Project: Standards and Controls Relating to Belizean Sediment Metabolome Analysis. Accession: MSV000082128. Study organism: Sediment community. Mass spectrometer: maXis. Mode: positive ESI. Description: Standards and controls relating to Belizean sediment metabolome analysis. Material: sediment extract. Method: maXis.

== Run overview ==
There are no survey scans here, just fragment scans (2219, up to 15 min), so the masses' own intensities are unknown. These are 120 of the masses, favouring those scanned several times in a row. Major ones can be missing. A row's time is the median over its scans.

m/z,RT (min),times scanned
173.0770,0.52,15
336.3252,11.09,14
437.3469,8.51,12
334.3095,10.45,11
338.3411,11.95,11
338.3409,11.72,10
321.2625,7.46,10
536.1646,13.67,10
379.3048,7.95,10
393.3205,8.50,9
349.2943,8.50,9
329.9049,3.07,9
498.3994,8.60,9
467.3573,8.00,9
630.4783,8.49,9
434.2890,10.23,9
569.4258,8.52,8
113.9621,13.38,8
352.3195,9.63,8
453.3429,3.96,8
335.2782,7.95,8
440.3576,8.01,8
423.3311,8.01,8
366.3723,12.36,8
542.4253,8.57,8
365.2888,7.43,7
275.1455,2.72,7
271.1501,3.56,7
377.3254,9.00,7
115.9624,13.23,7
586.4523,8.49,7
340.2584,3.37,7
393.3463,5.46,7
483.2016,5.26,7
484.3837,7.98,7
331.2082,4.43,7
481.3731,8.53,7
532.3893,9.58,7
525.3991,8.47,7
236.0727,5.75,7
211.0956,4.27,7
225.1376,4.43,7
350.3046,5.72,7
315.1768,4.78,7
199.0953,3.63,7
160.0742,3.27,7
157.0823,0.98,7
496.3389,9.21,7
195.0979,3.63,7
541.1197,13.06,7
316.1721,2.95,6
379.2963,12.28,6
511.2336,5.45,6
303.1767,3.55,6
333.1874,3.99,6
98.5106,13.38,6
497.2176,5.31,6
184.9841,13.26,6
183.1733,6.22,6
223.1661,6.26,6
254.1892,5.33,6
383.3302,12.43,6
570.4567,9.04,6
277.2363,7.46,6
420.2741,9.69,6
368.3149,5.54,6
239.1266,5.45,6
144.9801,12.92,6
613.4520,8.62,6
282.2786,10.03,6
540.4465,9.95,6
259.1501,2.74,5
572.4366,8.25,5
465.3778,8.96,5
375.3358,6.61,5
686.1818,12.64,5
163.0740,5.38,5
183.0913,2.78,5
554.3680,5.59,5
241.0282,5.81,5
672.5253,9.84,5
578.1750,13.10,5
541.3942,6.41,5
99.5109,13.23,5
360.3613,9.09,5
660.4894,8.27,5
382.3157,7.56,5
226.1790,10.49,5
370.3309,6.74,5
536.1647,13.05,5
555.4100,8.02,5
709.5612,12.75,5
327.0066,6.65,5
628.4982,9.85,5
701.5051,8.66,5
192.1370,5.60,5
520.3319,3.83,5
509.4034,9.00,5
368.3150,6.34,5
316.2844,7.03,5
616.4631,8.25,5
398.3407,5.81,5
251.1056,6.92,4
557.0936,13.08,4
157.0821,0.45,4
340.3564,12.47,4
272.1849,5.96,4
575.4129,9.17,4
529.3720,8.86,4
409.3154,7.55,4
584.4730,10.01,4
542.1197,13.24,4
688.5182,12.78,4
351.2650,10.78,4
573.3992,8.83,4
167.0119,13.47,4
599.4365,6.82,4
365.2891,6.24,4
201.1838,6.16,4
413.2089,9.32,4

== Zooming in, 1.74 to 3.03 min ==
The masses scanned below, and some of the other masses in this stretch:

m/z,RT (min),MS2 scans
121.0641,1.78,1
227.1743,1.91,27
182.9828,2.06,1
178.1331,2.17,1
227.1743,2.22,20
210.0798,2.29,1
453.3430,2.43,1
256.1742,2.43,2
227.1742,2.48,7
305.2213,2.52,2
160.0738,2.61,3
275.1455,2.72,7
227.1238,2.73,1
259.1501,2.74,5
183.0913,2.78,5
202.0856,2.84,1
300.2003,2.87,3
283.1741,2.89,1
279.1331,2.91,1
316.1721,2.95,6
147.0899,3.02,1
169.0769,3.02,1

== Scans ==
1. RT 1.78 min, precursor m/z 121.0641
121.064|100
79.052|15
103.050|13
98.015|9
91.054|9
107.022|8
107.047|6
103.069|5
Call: Best ion formula, uncertain: C8H9O+.

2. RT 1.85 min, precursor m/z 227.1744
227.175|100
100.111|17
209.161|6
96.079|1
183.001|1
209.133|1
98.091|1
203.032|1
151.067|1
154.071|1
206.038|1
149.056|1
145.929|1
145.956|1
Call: Ion C12H23N2O2+, likely [M+H]+ of C12H22N2O2; structure open. A better scan would help confirm this.
Possible structures for C12H22N2O2 [M+H]+ (probability): 1,8-diazacyclotetradecane-2,7-dione, O=C1CCCCC(=O)NCCCCCCN1: 0.35; not listed: 0.65
Peaks: 227.175 precursor; 100.111 C6H14N+; 96.079 C6H10N+

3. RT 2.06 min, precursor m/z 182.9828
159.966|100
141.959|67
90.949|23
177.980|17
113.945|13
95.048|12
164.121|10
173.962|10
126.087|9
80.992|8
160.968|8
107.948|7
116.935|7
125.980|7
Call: Likely inorganic or metal-containing ion.

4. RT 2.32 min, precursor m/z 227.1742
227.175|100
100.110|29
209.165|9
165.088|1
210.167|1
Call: The ion is C12H23N2O2+. A better scan would help confirm this.

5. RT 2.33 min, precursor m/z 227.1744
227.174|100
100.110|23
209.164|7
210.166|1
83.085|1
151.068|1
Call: Best ion formula, uncertain: C12H23N2O2+. A better scan would help confirm this.

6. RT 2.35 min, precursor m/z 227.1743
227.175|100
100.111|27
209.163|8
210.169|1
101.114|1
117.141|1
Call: Ion C12H23N2O2+, likely [M+H]+ of C12H22N2O2; structure open. A better scan would help confirm this.
Possible structures for C12H22N2O2 [M+H]+ (probability): 1,8-diazacyclotetradecane-2,7-dione, O=C1CCCCC(=O)NCCCCCCN1: 0.12; not listed: 0.88
Peaks: 227.175 precursor; 209.163 C12H21N2O+ (H2O lost); 100.111 C6H14N+

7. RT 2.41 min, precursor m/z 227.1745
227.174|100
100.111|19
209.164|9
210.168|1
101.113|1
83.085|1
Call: The ion is C12H23N2O2+.
Peaks: 227.174 precursor; 209.164 C12H21N2O+ (H2O lost); 100.111 C6H14N+; 83.085 C6H11+

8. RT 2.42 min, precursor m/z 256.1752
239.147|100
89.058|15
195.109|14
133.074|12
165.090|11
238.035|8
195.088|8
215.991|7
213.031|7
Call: Best ion formula, uncertain: C10H26NO6+. Another ion of the same compound would help confirm this.
Peaks: 239.147 C10H23O6+ (NH3 lost)

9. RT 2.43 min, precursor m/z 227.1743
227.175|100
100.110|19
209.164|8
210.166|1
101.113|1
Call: Best ion formula, uncertain: C12H23N2O2+. A better scan would help confirm this.

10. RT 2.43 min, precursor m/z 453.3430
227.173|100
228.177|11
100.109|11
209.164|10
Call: Best ion formula, uncertain: C24H45N4O4+. A better scan would help confirm this.
Peaks: 227.173 C12H23N2O2+

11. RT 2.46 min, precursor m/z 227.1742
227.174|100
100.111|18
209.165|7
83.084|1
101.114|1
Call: Ion C12H23N2O2+, likely [M+H]+ of C12H22N2O2; structure open. A better scan would help confirm this.
Possible structures for C12H22N2O2 [M+H]+ (probability): 1,8-diazacyclotetradecane-2,7-dione, O=C1CCCCC(=O)NCCCCCCN1: 0.39; not listed: 0.61
Peaks: 227.174 precursor; 100.111 C6H14N+; 83.084 C6H11+

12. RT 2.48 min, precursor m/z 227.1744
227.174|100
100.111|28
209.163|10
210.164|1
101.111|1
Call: Ion C12H23N2O2+, likely [M+H]+ of C12H22N2O2; structure open. A better scan would help confirm this.
Possible structures for C12H22N2O2 [M+H]+ (probability): 1,8-diazacyclotetradecane-2,7-dione, O=C1CCCCC(=O)NCCCCCCN1: 0.39; not listed: 0.61
Peaks: 227.174 precursor; 209.163 C12H21N2O+ (H2O lost); 100.111 C6H14N+

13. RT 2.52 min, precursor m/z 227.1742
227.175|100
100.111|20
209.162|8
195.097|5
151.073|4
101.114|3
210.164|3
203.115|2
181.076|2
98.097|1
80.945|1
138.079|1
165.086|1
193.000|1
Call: Losses from the precursor: H2O to 209.162. By mass alone: 100.111 C6H14N+. Tentative formulas, best first: C12H23N2O2+ 0.22. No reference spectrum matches.

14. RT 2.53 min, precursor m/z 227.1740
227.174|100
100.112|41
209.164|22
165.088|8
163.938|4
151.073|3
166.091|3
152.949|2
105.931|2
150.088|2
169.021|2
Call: The ion is C12H23N2O2+. A better scan would help confirm this.

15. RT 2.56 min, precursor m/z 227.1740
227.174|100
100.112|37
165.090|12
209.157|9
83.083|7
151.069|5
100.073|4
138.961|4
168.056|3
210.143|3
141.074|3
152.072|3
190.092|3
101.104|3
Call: The ion is C12H23N2O2+. A better scan would help confirm this.

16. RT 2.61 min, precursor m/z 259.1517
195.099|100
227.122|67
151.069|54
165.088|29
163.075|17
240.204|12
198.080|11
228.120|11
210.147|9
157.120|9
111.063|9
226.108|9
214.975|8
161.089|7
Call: Best ion formula, uncertain: C9H19N6O3+. A better scan would help confirm this.

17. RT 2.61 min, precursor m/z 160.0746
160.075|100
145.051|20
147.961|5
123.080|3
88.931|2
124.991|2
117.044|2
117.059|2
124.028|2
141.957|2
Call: By mass alone: 117.044 C7H5N2+. Tentative formulas, best first: C10H10NO+ 0.40. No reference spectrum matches.

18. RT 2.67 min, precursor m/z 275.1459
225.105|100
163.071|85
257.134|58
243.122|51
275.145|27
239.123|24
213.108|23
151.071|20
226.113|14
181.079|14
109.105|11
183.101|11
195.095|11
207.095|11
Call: Losses from the precursor: H2O to 257.134, 2 H2O to 239.123. No confident formula. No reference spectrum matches.

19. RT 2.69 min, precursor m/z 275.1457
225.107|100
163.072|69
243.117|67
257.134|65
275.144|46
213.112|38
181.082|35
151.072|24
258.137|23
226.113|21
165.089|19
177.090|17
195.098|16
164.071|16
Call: Losses from the precursor: H2O to 257.134. No confident formula. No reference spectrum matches.

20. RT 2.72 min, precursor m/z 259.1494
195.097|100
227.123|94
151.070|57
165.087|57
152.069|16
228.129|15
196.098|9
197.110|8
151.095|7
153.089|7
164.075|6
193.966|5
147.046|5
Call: Ion C9H19N6O3+, likely [M+H]+ of C9H18N6O3; structure open.
Possible structures for C9H18N6O3 [M+H]+ (probability): COCNc1nc(NCOC)nc(NCOC)n1: 0.45; COCNc1nc(N)nc(N(COC)COC)n1: 0.24; not listed: 0.31
Peaks: 227.123 C8H15N6O2+ (CH4O lost); 195.097 C7H11N6O+; 165.087 C6H9N6+

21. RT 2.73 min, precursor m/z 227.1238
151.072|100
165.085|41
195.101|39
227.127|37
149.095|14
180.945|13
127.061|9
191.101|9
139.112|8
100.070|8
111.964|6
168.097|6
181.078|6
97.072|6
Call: Best ion formula, uncertain: C8H15N6O2+. Possibly formed in the source.

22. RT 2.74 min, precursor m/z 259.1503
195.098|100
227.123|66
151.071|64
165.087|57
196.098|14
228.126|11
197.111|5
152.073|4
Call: Ion C9H19N6O3+, likely [M+H]+ of C9H18N6O3; structure open. A better scan would help confirm this.
Peaks: 227.123 C8H15N6O2+ (CH4O lost); 195.098 C7H11N6O+; 165.087 C6H9N6+

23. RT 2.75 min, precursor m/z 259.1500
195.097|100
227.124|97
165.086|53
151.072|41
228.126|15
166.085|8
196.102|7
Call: Ion C9H19N6O3+, likely [M+H]+ of C9H18N6O3; structure open. A better scan would help confirm this.
Peaks: 227.124 C8H15N6O2+ (CH4O lost); 195.097 C7H11N6O+; 165.086 C6H9N6+

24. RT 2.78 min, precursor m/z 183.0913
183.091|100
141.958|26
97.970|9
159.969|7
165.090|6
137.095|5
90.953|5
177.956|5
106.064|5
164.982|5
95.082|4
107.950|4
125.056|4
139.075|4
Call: Best ion formula, uncertain: C12H11N2+. This spectrum alone may not be enough to confirm it.

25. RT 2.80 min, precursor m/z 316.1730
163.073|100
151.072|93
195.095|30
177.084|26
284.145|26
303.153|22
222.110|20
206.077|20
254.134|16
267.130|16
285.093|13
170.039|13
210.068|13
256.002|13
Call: Losses from the precursor: CH4O to 284.145. No confident formula. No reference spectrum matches.

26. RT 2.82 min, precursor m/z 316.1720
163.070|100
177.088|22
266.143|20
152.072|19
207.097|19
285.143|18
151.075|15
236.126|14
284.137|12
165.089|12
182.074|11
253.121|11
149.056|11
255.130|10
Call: No confident formula. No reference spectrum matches.

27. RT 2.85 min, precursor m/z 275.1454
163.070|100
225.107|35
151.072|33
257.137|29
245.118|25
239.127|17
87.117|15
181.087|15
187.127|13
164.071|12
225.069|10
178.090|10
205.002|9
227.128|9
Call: By mass alone: 87.117 C6H15+. No confident formula. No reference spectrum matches.

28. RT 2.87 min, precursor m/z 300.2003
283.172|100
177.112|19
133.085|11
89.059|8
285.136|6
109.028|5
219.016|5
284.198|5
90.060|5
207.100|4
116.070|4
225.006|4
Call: Losses from the precursor: NH3 to 283.172. By mass alone: 89.059 C4H9O2+. No confident formula. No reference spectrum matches.

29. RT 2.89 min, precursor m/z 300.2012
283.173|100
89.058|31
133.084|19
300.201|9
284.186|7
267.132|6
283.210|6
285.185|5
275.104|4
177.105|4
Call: Best ion formula, uncertain: C12H30NO7+. Another ion of the same compound would help confirm this.
Peaks: 300.201 precursor; 283.173 C12H27O7+ (NH3 lost); 89.058 C4H9O2+

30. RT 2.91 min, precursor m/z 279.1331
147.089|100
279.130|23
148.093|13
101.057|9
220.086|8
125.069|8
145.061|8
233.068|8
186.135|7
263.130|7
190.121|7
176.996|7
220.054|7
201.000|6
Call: Likely alpha-ribazole, Cc1cc2ncn(C3OC(CO)C(O)C3O)c2cc1C (C14H18N2O4, [M+H]+).
Possible structures for C14H18N2O4 [M+H]+ (probability): alpha-ribazole, Cc1cc2ncn(C3OC(CO)C(O)C3O)c2cc1C: 0.74; not listed: 0.26
Peaks: 279.130 precursor; 190.121 C12H16NO+ (C2H3NO3 lost); 125.069 C6H9N2O+

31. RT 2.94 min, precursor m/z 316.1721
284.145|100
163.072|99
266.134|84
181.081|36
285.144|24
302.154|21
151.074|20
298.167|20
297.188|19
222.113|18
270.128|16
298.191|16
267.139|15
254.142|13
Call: Losses from the precursor: CH4O to 284.145, C2H6O to 270.128. No confident formula. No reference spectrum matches.

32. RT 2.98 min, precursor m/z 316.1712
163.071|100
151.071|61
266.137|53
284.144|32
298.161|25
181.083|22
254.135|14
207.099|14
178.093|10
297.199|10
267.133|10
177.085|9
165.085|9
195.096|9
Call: Losses from the precursor: CH4O to 284.144. No confident formula. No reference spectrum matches.

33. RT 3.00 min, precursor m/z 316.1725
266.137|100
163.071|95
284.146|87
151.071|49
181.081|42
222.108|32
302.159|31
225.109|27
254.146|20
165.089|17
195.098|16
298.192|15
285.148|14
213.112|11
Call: Losses from the precursor: CH4O to 284.146, C3H9NO2 to 225.109. No confident formula. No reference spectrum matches.

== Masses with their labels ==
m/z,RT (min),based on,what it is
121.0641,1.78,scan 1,tentatively C8H9O+
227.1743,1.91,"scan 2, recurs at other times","probably C12H22N2O2 [M+H]+ (perhaps background, or a peak's tail)"
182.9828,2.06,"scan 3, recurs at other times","probably an inorganic or metal-containing ion (perhaps background, or a peak's tail)"
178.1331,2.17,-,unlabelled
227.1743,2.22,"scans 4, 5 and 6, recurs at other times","probably C12H22N2O2 [M+H]+ (perhaps background, or a peak's tail)"
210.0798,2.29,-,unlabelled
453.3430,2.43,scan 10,tentatively C24H45N4O4+
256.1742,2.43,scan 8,"tentatively C10H26NO6+, in a PEG-type series, so probably a contaminant"
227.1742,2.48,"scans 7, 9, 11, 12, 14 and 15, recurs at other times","probably C12H22N2O2 [M+H]+ (perhaps background, or a peak's tail)"
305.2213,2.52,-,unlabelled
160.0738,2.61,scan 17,unlabelled
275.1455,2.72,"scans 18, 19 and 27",unlabelled
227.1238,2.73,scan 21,tentatively C8H15N6O2+
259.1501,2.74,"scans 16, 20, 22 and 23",probably C9H18N6O3 [M+H]+
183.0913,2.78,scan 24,tentatively C12H11N2+
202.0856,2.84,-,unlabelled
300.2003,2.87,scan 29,"tentatively C12H30NO7+, in a PEG-type series, so probably a contaminant"
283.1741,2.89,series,"likely an ethoxylated polymer, one of a series with steps of C2H4O"
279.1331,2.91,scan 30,"likely alpha-ribazole, C14H18N2O4 [M+H]+"
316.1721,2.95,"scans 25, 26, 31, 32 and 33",unlabelled
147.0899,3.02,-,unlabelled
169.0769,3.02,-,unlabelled